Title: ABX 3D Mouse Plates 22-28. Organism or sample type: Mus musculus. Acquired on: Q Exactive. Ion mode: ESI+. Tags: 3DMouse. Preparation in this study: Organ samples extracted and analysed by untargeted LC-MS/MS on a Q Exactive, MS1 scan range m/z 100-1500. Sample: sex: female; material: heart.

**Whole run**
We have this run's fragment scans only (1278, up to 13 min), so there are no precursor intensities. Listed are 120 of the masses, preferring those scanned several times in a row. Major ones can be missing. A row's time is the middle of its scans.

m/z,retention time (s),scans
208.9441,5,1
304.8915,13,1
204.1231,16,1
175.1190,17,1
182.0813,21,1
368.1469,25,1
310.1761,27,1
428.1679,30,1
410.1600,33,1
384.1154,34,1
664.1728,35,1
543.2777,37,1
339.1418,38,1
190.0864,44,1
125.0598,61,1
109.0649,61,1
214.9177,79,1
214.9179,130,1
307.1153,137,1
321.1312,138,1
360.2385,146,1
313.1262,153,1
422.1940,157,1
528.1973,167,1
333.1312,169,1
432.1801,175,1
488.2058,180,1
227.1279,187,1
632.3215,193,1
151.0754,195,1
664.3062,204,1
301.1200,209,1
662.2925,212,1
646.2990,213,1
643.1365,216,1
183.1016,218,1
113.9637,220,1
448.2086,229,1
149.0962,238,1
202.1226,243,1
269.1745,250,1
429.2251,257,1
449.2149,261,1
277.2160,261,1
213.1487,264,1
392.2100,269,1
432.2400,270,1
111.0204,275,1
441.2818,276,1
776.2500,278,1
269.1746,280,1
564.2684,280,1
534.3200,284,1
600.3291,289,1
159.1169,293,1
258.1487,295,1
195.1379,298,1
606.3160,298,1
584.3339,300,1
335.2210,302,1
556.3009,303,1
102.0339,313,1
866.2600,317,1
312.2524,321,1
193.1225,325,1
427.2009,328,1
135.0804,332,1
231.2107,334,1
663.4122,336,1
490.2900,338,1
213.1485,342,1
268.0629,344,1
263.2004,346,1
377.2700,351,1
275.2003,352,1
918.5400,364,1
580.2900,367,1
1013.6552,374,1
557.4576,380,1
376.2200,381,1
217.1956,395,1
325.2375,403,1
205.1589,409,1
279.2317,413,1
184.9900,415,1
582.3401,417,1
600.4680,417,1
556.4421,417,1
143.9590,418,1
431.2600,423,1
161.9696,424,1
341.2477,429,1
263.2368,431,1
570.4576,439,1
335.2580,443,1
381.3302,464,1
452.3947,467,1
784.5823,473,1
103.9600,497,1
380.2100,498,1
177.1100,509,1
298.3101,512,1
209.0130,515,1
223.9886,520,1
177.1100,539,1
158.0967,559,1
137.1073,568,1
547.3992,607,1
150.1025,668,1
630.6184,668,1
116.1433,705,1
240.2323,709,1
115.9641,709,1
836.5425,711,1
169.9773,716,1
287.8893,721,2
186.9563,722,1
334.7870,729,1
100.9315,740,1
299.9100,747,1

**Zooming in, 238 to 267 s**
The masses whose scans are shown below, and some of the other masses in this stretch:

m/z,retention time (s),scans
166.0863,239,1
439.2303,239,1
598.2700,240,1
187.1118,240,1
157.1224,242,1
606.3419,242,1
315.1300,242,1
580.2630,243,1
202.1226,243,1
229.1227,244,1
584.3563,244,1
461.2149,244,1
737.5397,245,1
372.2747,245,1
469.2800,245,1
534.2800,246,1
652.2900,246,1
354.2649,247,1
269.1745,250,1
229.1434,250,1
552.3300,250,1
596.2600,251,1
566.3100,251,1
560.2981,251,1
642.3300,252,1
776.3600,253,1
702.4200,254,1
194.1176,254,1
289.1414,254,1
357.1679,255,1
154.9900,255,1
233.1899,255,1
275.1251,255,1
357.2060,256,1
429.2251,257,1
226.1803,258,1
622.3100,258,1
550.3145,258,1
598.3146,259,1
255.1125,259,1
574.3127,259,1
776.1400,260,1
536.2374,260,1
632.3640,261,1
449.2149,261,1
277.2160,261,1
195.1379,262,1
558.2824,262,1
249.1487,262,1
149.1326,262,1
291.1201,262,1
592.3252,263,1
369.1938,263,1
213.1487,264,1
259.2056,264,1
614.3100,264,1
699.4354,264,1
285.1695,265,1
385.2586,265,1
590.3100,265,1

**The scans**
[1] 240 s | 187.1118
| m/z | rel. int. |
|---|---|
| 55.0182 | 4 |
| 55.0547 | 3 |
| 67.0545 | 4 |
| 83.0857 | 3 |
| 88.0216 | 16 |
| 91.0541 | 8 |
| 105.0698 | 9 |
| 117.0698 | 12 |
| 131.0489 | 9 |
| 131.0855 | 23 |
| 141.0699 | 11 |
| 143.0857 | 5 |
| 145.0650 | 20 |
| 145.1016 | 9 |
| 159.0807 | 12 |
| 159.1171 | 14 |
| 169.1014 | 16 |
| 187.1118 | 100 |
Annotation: The ion is C13H15O+.
Peak assignments:
- 187.1118 = C13H15O+ (precursor)
- 169.1014 = C13H13+ (H2O lost)
- 159.1171 = C12H15+ (CO lost)
- 159.0807 = C11H11O+ (C2H4 lost)
- 145.1016 = C11H13+ (C2H2O lost)
- 145.0650 = C10H9O+ (C3H6 lost)
- 143.0857 = C11H11+ (C2H4O lost)
- 141.0699 = C11H9+ (C2H6O lost)
- 131.0855 = C10H11+ (C3H4O lost)
- 131.0489 = C9H7O+ (C4H8 lost)
- 117.0698 = C9H9+ (C4H6O lost)
- 105.0698 = C8H9+ (C5H6O lost)
- 91.0541 = C7H7+ (C6H8O lost)
- 83.0857 = C6H11+ (C7H4O lost)
- 67.0545 = C5H7+ (C8H8O lost)
- 55.0547 = C4H7+ (C9H8O lost)
- 55.0182 = C3H3O+ (C10H12 lost)

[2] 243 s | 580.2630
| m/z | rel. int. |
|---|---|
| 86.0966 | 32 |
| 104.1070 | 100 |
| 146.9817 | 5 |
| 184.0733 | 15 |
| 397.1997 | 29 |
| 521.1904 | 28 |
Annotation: Formula candidates: C29H39N3NaO8+ 0.35. Neutral losses: C3H9N to 521.1904. Small ions: 104.1070 C5H14NO+, 86.0966 C5H12N+. Possible markers: 104.1070 (choline).

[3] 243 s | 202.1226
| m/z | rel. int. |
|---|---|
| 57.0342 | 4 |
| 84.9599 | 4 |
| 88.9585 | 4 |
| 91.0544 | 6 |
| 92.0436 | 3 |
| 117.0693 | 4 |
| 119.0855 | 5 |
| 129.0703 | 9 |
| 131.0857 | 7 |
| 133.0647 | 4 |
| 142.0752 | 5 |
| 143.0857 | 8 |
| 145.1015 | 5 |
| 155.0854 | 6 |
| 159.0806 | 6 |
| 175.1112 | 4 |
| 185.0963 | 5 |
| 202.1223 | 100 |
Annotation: Ion formula probably C13H16NO+.
Peak assignments:
- 202.1223 = C13H16NO+ (precursor)
- 185.0963 = C13H13O+ (NH3 lost)
- 175.1112 = C12H15O+ (HCN lost)
- 159.0806 = C11H11O+ (C2H5N lost)
- 155.0854 = C12H11+ (CH5NO lost)
- 145.1015 = C11H13+ (C2H3NO lost)
- 143.0857 = C11H11+ (C2H5NO lost)
- 133.0647 = C9H9O+ (C4H7N lost)
- 131.0857 = C10H11+ (C3H5NO lost)
- 129.0703 = C10H9+ (C3H7NO lost)
- 119.0855 = C9H11+ (C4H5NO lost)
- 117.0693 = C9H9+ (C4H7NO lost)
- 91.0544 = C7H7+ (C6H9NO lost)
- 57.0342 = C3H5O+ (C10H11N lost)

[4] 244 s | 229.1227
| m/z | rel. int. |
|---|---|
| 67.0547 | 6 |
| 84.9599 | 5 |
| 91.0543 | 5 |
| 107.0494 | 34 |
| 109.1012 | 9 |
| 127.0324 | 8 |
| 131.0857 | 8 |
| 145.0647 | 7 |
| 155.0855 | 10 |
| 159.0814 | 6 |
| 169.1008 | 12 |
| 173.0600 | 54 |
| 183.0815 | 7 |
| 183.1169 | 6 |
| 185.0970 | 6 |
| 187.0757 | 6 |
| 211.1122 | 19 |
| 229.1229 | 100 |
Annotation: The ion is C15H17O2+.
Peak assignments:
- 229.1229 = C15H17O2+ (precursor)
- 211.1122 = C15H15O+ (H2O lost)
- 187.0757 = C12H11O2+ (C3H6 lost)
- 185.0970 = C13H13O+ (C2H4O lost)
- 183.1169 = C14H15+ (CH2O2 lost)
- 183.0815 = C13H11O+ (C2H6O lost)
- 173.0600 = C11H9O2+ (C4H8 lost)
- 169.1008 = C13H13+ (C2H4O2 lost)
- 159.0814 = C11H11O+ (C4H6O lost)
- 155.0855 = C12H11+ (C3H6O2 lost)
- 145.0647 = C10H9O+ (C5H8O lost)
- 131.0857 = C10H11+ (C5H6O2 lost)
- 109.1012 = C8H13+ (C7H4O2 lost)
- 107.0494 = C7H7O+ (C8H10O lost)
- 91.0543 = C7H7+ (C8H10O2 lost)
- 67.0547 = C5H7+ (C10H10O2 lost)

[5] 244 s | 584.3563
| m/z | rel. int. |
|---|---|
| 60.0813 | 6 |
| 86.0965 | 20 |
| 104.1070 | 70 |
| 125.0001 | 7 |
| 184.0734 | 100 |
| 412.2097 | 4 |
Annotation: Formula candidates: C27H55NO10P+ 0.59; C32H51NNaO7+ 0.38. If C27H55NO10P+: fragment formulas: 412.2097 C17H35NO8P+, 184.0734 C5H15NO4P+, 125.0001 C2H6O4P+, 104.1070 C5H14NO+, 86.0965 C5H12N+, 60.0813 C3H10N+.

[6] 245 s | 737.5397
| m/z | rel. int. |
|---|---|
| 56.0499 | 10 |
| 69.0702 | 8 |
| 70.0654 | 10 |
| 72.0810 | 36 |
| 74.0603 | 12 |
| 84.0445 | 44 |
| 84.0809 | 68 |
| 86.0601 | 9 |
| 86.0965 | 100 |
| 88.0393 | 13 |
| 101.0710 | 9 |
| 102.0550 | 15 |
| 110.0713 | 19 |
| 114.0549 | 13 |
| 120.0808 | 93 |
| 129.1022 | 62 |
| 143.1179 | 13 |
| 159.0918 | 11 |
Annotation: Small ions: 159.0918 C10H11N2+, 143.1179 C7H15N2O+, 129.1022 C6H13N2O+, 120.0808 C8H10N+, 114.0549 C5H8NO2+, 110.0713 C5H8N3+, 102.0550 C4H8NO2+, 101.0710 C4H9N2O+, 88.0393 C3H6NO2+, 86.0965 C5H12N+, 86.0601 C4H8NO+, 84.0809 C5H10N+, 84.0445 C4H6NO+, 74.0603 C3H8NO+, 72.0810 C4H10N+, 70.0654 C4H8N+, 69.0702 C5H9+, 56.0499 C3H6N+. Possible markers: 120.0808 (phenylalanine immonium), 110.0713 (histidine immonium), 86.0965 (leucine or isoleucine immonium).

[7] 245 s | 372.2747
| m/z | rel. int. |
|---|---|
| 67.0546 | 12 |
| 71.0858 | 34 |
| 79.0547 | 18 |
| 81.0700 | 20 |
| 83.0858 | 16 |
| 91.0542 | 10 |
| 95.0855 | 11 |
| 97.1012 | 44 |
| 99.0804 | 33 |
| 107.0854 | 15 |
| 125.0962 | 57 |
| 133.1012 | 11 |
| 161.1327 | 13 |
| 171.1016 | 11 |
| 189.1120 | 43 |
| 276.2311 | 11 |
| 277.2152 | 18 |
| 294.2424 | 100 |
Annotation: Likely formula C20H37NO5 ([M+H]+, ion C20H38NO5+).
Peak assignments:
- 294.2424 = C18H32NO2+ (C2H6O3 lost)
- 189.1120 = C9H17O4+ (C11H21NO lost)
- 171.1016 = C9H15O3+
- 161.1327 = C12H17+
- 133.1012 = C10H13+
- 125.0962 = C8H13O+
- 107.0854 = C8H11+
- 99.0804 = C6H11O+
- 97.1012 = C7H13+
- 95.0855 = C7H11+
- 91.0542 = C7H7+
- 83.0858 = C6H11+
- 81.0700 = C6H9+
- 79.0547 = C6H7+
- 71.0858 = C5H11+
- 67.0546 = C5H7+

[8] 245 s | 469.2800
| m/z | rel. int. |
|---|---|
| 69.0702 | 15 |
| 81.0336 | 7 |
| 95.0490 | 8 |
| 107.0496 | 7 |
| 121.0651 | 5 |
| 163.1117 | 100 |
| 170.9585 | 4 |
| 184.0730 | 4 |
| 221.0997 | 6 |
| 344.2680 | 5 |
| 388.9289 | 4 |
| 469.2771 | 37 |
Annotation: Ion formula probably C25H41O8+. Another ion of the same compound would help confirm this.
Peak assignments:
- 469.2771 = C25H41O8+ (precursor)
- 163.1117 = C11H15O+
- 121.0651 = C8H9O+
- 107.0496 = C7H7O+
- 95.0490 = C6H7O+
- 81.0336 = C5H5O+
- 69.0702 = C5H9+

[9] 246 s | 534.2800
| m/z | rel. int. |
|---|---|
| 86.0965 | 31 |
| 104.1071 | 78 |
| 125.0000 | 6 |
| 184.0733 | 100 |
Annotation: Formula candidates: C29H45NO4PS+ 0.09. Small ions: 104.1071 C5H14NO+, 86.0965 C5H12N+. Possible markers: 104.1071 (choline).

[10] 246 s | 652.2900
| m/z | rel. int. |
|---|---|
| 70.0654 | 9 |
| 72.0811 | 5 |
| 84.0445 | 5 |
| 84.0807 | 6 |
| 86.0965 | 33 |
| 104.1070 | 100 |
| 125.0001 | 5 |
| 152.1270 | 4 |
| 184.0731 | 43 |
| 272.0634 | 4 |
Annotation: Formula candidates: C39H42NO8+ 0.41. Small ions: 104.1070 C5H14NO+, 86.0965 C5H12N+, 84.0807 C5H10N+, 70.0654 C4H8N+. Possible markers: 104.1070 (choline).

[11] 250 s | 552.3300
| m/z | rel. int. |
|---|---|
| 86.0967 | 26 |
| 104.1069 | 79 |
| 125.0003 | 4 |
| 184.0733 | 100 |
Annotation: A weak lead: LPC 18:2;O2, C26H50NO9P, [M+H]+.
Peak assignments:
- 184.0733 = C5H15NO4P+
- 125.0003 = C2H6O4P+
- 104.1069 = C5H14NO+
- 86.0967 = C5H12N+

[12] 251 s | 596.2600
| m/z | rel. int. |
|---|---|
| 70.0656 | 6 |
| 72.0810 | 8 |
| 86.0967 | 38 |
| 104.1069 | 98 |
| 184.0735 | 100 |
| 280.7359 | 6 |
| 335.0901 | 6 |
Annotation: Formula candidates: C31H38N3O9+ 0.13. Small ions: 104.1069 C5H14NO+, 86.0967 C5H12N+, 72.0810 C4H10N+, 70.0656 C4H8N+. Possible markers: 104.1069 (choline).

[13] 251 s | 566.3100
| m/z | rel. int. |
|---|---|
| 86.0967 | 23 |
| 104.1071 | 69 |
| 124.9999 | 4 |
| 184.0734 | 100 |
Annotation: Ion formula probably C26H49NO10P+.
Peak assignments:
- 184.0734 = C5H15NO4P+
- 124.9999 = C2H6O4P+
- 104.1071 = C5H14NO+
- 86.0967 = C5H12N+

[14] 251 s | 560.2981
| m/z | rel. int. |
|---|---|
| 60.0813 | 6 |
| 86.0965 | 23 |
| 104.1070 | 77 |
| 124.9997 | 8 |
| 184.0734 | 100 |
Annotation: Formula candidates: C27H47NO9P+ 0.79; C32H43NNaO6+ 0.14. Top candidate: [M+H]+ of C27H46NO9P. If C27H47NO9P+: assigned product ions: 184.0734 C5H15NO4P+, 124.9997 C2H6O4P+, 104.1070 C5H14NO+, 86.0965 C5H12N+, 60.0813 C3H10N+.

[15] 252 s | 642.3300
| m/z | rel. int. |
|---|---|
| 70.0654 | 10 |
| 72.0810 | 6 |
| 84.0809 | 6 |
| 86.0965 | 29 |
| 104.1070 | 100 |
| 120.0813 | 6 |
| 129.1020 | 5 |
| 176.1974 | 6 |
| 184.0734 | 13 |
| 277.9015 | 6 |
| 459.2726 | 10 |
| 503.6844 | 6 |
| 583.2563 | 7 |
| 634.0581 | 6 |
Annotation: Small ions: 120.0813 C8H10N+, 104.1070 C5H14NO+, 86.0965 C5H12N+, 84.0809 C5H10N+, 72.0810 C4H10N+, 70.0654 C4H8N+. Possible markers: 104.1070 (choline).

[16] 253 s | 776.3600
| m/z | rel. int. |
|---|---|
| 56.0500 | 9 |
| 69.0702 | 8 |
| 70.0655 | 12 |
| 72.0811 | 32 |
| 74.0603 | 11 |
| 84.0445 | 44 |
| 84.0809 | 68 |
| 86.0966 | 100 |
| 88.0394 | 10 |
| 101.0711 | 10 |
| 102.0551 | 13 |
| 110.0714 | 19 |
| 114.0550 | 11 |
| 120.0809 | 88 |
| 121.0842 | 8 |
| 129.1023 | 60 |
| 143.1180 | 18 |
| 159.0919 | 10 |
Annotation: Small ions: 159.0919 C10H11N2+, 143.1180 C7H15N2O+, 129.1023 C6H13N2O+, 120.0809 C8H10N+, 114.0550 C5H8NO2+, 110.0714 C5H8N3+, 102.0551 C4H8NO2+, 101.0711 C4H9N2O+, 88.0394 C3H6NO2+, 86.0966 C5H12N+, 84.0809 C5H10N+, 84.0445 C4H6NO+, 74.0603 C3H8NO+, 72.0811 C4H10N+, 70.0655 C4H8N+, 69.0702 C5H9+, 56.0500 C3H6N+. Possible markers: 120.0809 (phenylalanine immonium), 110.0714 (histidine immonium), 86.0966 (leucine or isoleucine immonium).

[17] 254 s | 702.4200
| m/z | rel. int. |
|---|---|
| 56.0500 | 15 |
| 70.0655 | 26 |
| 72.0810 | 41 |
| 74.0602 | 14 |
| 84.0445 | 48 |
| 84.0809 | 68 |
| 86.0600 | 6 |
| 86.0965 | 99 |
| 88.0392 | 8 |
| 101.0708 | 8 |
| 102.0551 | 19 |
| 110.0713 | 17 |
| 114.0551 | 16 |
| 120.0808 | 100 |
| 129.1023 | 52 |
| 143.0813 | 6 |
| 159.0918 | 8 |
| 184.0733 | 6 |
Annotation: Small ions: 159.0918 C10H11N2+, 143.0813 C6H11N2O2+, 129.1023 C6H13N2O+, 120.0808 C8H10N+, 114.0551 C5H8NO2+, 110.0713 C5H8N3+, 102.0551 C4H8NO2+, 101.0708 C4H9N2O+, 88.0392 C3H6NO2+, 86.0965 C5H12N+, 86.0600 C4H8NO+, 84.0809 C5H10N+, 84.0445 C4H6NO+, 74.0602 C3H8NO+, 72.0810 C4H10N+, 70.0655 C4H8N+, 56.0500 C3H6N+. Possible markers: 120.0808 (phenylalanine immonium), 110.0713 (histidine immonium), 84.0809 (lysine or pipecolate immonium).

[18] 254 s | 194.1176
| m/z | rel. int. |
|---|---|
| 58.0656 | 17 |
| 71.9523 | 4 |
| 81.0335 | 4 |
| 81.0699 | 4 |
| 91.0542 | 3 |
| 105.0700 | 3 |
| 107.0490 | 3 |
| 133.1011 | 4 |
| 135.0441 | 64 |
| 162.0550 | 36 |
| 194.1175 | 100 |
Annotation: Likely formula C11H15NO2 ([M+H]+, ion C11H16NO2+).
Peak assignments:
- 194.1175 = C11H16NO2+ (precursor)
- 135.0441 = C8H7O2+ (C3H9N lost)
- 133.1011 = C10H13+ (CH3NO2 lost)
- 107.0490 = C7H7O+ (C4H9NO lost)
- 105.0700 = C8H9+ (C3H7NO2 lost)
- 91.0542 = C7H7+ (C4H9NO2 lost)
- 81.0699 = C6H9+ (C5H7NO2 lost)
- 81.0335 = C5H5O+ (C6H11NO lost)
- 58.0656 = C3H8N+ (C8H8O2 lost)
Candidates for C11H15NO2 [M+H]+, with the chance of each:
- 4-[3-(methylamino)propyl]benzoic acid, CNCCCc1ccc(C(=O)O)cc1, p=0.05
- CNC(C)Cc1cccc(C(=O)O)c1 (in silico), p=0.04
- Butyl 4-aminobenzoate, CCCCOC(=O)c1ccc(N)cc1, p=0.04
- other, p=0.87

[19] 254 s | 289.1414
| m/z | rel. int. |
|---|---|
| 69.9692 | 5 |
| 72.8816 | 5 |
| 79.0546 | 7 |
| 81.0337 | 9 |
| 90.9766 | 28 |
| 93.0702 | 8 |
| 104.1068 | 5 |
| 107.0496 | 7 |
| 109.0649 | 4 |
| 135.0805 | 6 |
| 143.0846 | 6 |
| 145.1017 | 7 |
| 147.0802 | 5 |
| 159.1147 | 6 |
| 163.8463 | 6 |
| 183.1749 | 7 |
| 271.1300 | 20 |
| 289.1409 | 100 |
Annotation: Ion formula probably C15H22NaO4+.
Peak assignments:
- 289.1409 = C15H22NaO4+ (precursor)
- 271.1300 = C15H20NaO3+ (H2O lost)
- 147.0802 = C10H11O+ (C5H11NaO3 lost)
- 145.1017 = C11H13+ (C4H9NaO4 lost)
- 135.0805 = C9H11O+ (C6H11NaO3 lost)
- 109.0649 = C7H9O+ (C8H13NaO3 lost)
- 107.0496 = C7H7O+ (C8H15NaO3 lost)
- 93.0702 = C7H9+ (C8H13NaO4 lost)
- 81.0337 = C5H5O+
- 79.0546 = C6H7+

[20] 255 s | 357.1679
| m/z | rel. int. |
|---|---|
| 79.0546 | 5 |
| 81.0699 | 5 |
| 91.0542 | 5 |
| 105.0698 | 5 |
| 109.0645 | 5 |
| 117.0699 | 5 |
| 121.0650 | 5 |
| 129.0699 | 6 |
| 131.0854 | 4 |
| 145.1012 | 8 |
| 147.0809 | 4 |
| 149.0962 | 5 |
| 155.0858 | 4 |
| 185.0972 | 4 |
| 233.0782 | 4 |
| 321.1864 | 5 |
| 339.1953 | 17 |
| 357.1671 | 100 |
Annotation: Small ions: 155.0858 C12H11+, 149.0962 C10H13O+, 145.1012 C11H13+, 131.0854 C10H11+, 129.0699 C10H9+, 121.0650 C8H9O+, 117.0699 C9H9+, 105.0698 C8H9+, 91.0542 C7H7+, 81.0699 C6H9+, 79.0546 C6H7+. Possible markers: 91.0542 (benzyl or tropylium).

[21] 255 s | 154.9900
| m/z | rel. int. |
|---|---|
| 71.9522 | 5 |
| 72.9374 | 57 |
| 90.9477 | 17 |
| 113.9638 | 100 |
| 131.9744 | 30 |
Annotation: Likely inorganic or metal-containing ion.

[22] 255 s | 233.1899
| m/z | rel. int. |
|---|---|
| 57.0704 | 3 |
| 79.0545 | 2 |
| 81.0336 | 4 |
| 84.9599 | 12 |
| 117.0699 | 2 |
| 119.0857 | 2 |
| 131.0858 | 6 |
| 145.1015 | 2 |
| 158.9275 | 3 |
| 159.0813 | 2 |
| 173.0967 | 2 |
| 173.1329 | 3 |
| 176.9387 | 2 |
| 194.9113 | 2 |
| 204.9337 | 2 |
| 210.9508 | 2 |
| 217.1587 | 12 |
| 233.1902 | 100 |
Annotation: Ion formula probably C16H25O+. A better scan would help confirm this.
Peak assignments:
- 233.1902 = C16H25O+ (precursor)
- 217.1587 = C15H21O+ (CH4 lost)
- 173.1329 = C13H17+ (C3H8O lost)
- 145.1015 = C11H13+ (C5H12O lost)
- 131.0858 = C10H11+ (C6H14O lost)
- 119.0857 = C9H11+ (C7H14O lost)
- 117.0699 = C9H9+ (C7H16O lost)
- 81.0336 = C5H5O+ (C11H20 lost)
- 79.0545 = C6H7+ (C10H18O lost)
- 57.0704 = C4H9+ (C12H16O lost)

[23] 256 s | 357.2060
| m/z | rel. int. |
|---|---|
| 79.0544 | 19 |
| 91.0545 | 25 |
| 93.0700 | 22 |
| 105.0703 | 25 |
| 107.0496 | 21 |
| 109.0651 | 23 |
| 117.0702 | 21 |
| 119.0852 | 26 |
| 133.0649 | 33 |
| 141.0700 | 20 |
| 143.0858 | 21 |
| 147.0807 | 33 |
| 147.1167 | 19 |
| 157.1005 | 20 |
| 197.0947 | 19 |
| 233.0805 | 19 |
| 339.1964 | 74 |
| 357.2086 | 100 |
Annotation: The ion is C22H29O4+.
Peak assignments:
- 357.2086 = C22H29O4+ (precursor)
- 339.1964 = C22H27O3+ (H2O lost)
- 233.0805 = C13H13O4+ (C9H16 lost)
- 157.1005 = C12H13+
- 147.1167 = C11H15+
- 147.0807 = C10H11O+
- 143.0858 = C11H11+
- 141.0700 = C11H9+
- 133.0649 = C9H9O+
- 119.0852 = C9H11+
- 117.0702 = C9H9+
- 109.0651 = C7H9O+
- 107.0496 = C7H7O+
- 105.0703 = C8H9+
- 93.0700 = C7H9+
- 91.0545 = C7H7+
- 79.0544 = C6H7+

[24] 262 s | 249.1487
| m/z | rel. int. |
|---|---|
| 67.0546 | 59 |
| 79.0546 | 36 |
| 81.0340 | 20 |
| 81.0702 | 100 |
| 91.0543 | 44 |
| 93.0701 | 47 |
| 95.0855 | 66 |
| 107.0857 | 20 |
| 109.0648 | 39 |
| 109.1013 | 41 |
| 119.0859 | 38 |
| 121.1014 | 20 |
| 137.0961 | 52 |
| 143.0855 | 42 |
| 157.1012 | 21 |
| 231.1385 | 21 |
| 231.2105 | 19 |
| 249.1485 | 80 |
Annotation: The ion is C15H21O3+.
Peak assignments:
- 249.1485 = C15H21O3+ (precursor)
- 231.1385 = C15H19O2+ (H2O lost)
- 157.1012 = C12H13+ (C3H8O3 lost)
- 143.0855 = C11H11+ (C4H10O3 lost)
- 137.0961 = C9H13O+ (C6H8O2 lost)
- 121.1014 = C9H13+ (C6H8O3 lost)
- 119.0859 = C9H11+ (C6H10O3 lost)
- 109.1013 = C8H13+ (C7H8O3 lost)
- 109.0648 = C7H9O+ (C8H12O2 lost)
- 107.0857 = C8H11+ (C7H10O3 lost)
- 95.0855 = C7H11+ (C8H10O3 lost)
- 93.0701 = C7H9+ (C8H12O3 lost)
- 91.0543 = C7H7+ (C8H14O3 lost)
- 81.0702 = C6H9+ (C9H12O3 lost)
- 81.0340 = C5H5O+ (C10H16O2 lost)
- 79.0546 = C6H7+ (C9H14O3 lost)
- 67.0546 = C5H7+ (C10H14O3 lost)

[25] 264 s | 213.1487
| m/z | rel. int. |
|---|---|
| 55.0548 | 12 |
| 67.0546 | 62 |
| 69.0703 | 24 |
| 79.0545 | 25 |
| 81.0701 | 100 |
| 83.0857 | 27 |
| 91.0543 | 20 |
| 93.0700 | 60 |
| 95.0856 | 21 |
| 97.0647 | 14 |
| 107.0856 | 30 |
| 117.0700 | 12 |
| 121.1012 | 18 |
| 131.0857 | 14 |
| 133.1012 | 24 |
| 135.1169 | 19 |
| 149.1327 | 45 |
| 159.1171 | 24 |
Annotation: The ion is C12H21O3+.
Peak assignments:
- 159.1171 = C12H15+ (3 H2O lost)
- 149.1327 = C11H17+ (CH2O2 + H2O lost)
- 135.1169 = C10H15+ (C2H6O3 lost)
- 133.1012 = C10H13+
- 131.0857 = C10H11+
- 121.1012 = C9H13+ (C3H8O3 lost)
- 117.0700 = C9H9+
- 107.0856 = C8H11+ (C4H10O3 lost)
- 97.0647 = C6H9O+ (C6H12O2 lost)
- 95.0856 = C7H11+ (C5H10O3 lost)
- 93.0700 = C7H9+ (C5H12O3 lost)
- 91.0543 = C7H7+
- 83.0857 = C6H11+ (C6H10O3 lost)
- 81.0701 = C6H9+ (C6H12O3 lost)
- 79.0545 = C6H7+ (C6H14O3 lost)
- 69.0703 = C5H9+ (C7H12O3 lost)
- 67.0546 = C5H7+ (C7H14O3 lost)
- 55.0548 = C4H7+ (C8H14O3 lost)

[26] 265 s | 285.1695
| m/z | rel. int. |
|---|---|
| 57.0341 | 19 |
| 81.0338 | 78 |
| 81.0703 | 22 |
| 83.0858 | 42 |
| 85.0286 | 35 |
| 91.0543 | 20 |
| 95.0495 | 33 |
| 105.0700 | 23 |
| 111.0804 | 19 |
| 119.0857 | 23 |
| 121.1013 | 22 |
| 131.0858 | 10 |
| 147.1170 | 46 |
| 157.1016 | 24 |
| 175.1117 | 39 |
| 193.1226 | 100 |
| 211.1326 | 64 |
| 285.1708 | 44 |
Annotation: Likely formula C15H24O5 ([M+H]+, ion C15H25O5+).
Peak assignments:
- 285.1708 = C15H25O5+ (precursor)
- 211.1326 = C12H19O3+ (C3H6O2 lost)
- 193.1226 = C12H17O2+ (C3H8O3 lost)
- 175.1117 = C12H15O+
- 157.1016 = C12H13+
- 147.1170 = C11H15+ (C4H10O5 lost)
- 131.0858 = C10H11+
- 121.1013 = C9H13+ (C6H12O5 lost)
- 119.0857 = C9H11+ (C6H14O5 lost)
- 111.0804 = C7H11O+ (C8H14O4 lost)
- 105.0700 = C8H9+ (C7H16O5 lost)
- 95.0495 = C6H7O+ (C9H18O4 lost)
- 91.0543 = C7H7+ (C8H18O5 lost)
- 85.0286 = C4H5O2+
- 83.0858 = C6H11+
- 81.0703 = C6H9+
- 81.0338 = C5H5O+
- 57.0341 = C3H5O+
Candidates for C15H24O5 [M+H]+, with the chance of each:
- O=C(CCCCCCCc1ccco1)OCC(O)CO (in silico), p=0.11
- CCC=CCC1C(=O)CCC1CC(=O)OCC(O)CO, p=0.10
- other, p=0.79

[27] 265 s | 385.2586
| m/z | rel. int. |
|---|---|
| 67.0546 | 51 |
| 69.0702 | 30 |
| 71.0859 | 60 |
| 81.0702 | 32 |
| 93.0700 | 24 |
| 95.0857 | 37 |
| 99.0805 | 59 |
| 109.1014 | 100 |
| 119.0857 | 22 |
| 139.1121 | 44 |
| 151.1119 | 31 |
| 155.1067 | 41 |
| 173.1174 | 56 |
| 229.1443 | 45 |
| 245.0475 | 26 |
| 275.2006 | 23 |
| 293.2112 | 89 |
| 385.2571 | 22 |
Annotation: A weak lead: MG 18:3;O2, C21H36O6, [M+H]+.
Peak assignments:
- 385.2571 = C21H37O6+ (precursor)
- 293.2112 = C18H29O3+ (C3H8O3 lost)
- 275.2006 = C18H27O2+
- 229.1443 = C12H21O4+ (C9H16O2 lost)
- 173.1174 = C9H17O3+
- 155.1067 = C9H15O2+
- 151.1119 = C10H15O+
- 139.1121 = C9H15O+
- 119.0857 = C9H11+
- 109.1014 = C8H13+
- 99.0805 = C6H11O+
- 95.0857 = C7H11+
- 93.0700 = C7H9+
- 81.0702 = C6H9+
- 71.0859 = C5H11+
- 69.0702 = C5H9+
- 67.0546 = C5H7+

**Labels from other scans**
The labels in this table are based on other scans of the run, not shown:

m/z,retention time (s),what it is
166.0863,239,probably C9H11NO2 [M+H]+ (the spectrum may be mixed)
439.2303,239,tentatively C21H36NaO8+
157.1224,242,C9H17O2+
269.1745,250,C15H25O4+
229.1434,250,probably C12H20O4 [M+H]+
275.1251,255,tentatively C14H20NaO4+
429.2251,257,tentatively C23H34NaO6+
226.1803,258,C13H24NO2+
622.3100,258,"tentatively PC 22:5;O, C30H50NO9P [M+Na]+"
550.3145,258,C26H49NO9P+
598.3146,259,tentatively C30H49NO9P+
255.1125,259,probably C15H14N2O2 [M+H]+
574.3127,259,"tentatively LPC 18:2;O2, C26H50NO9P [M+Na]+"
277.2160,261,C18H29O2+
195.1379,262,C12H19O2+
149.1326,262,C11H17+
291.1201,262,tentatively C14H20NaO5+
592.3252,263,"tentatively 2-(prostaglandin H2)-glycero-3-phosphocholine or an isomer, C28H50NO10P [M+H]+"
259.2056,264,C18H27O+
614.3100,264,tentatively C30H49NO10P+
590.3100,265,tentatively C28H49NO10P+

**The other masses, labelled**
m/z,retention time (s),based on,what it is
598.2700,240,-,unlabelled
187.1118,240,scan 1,C13H15O+
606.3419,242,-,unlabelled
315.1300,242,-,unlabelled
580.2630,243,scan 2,unlabelled
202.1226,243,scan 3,tentatively C13H16NO+
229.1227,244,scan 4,C15H17O2+
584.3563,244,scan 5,unlabelled
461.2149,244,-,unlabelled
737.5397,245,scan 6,unlabelled
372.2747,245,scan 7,probably C20H37NO5 [M+H]+
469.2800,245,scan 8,tentatively C25H41O8+
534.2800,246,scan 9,unlabelled
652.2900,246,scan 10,unlabelled
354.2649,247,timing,probably [M+H-H2O]+ of the molecule that gives 372.2747 (C20H37NO5)
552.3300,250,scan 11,"tentatively LPC 18:2;O2, C26H50NO9P [M+H]+"
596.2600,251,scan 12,unlabelled
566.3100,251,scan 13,tentatively C26H49NO10P+
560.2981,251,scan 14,unlabelled
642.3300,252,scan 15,unlabelled
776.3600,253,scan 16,unlabelled
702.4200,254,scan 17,unlabelled
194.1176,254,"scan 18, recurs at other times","probably C11H15NO2 [M+H]+ (perhaps background, or a peak's tail)"
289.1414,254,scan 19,tentatively C15H22NaO4+
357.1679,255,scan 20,unlabelled
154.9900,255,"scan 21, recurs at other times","probably an inorganic or metal-containing ion (perhaps background, or a peak's tail)"
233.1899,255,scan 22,tentatively C16H25O+
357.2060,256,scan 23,C22H29O4+
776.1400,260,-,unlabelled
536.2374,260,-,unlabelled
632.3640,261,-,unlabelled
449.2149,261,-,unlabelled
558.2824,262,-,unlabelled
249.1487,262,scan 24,C15H21O3+
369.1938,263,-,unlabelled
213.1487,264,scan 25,C12H21O3+
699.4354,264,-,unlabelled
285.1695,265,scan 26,probably C15H24O5 [M+H]+
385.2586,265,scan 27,"tentatively MG 18:3;O2, C21H36O6 [M+H]+"

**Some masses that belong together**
- At 245 s, 2 masses probably come from one molecule, C20H37NO5: 372.2747 [M+H]+ and 354.2649 [M+H-H2O]+.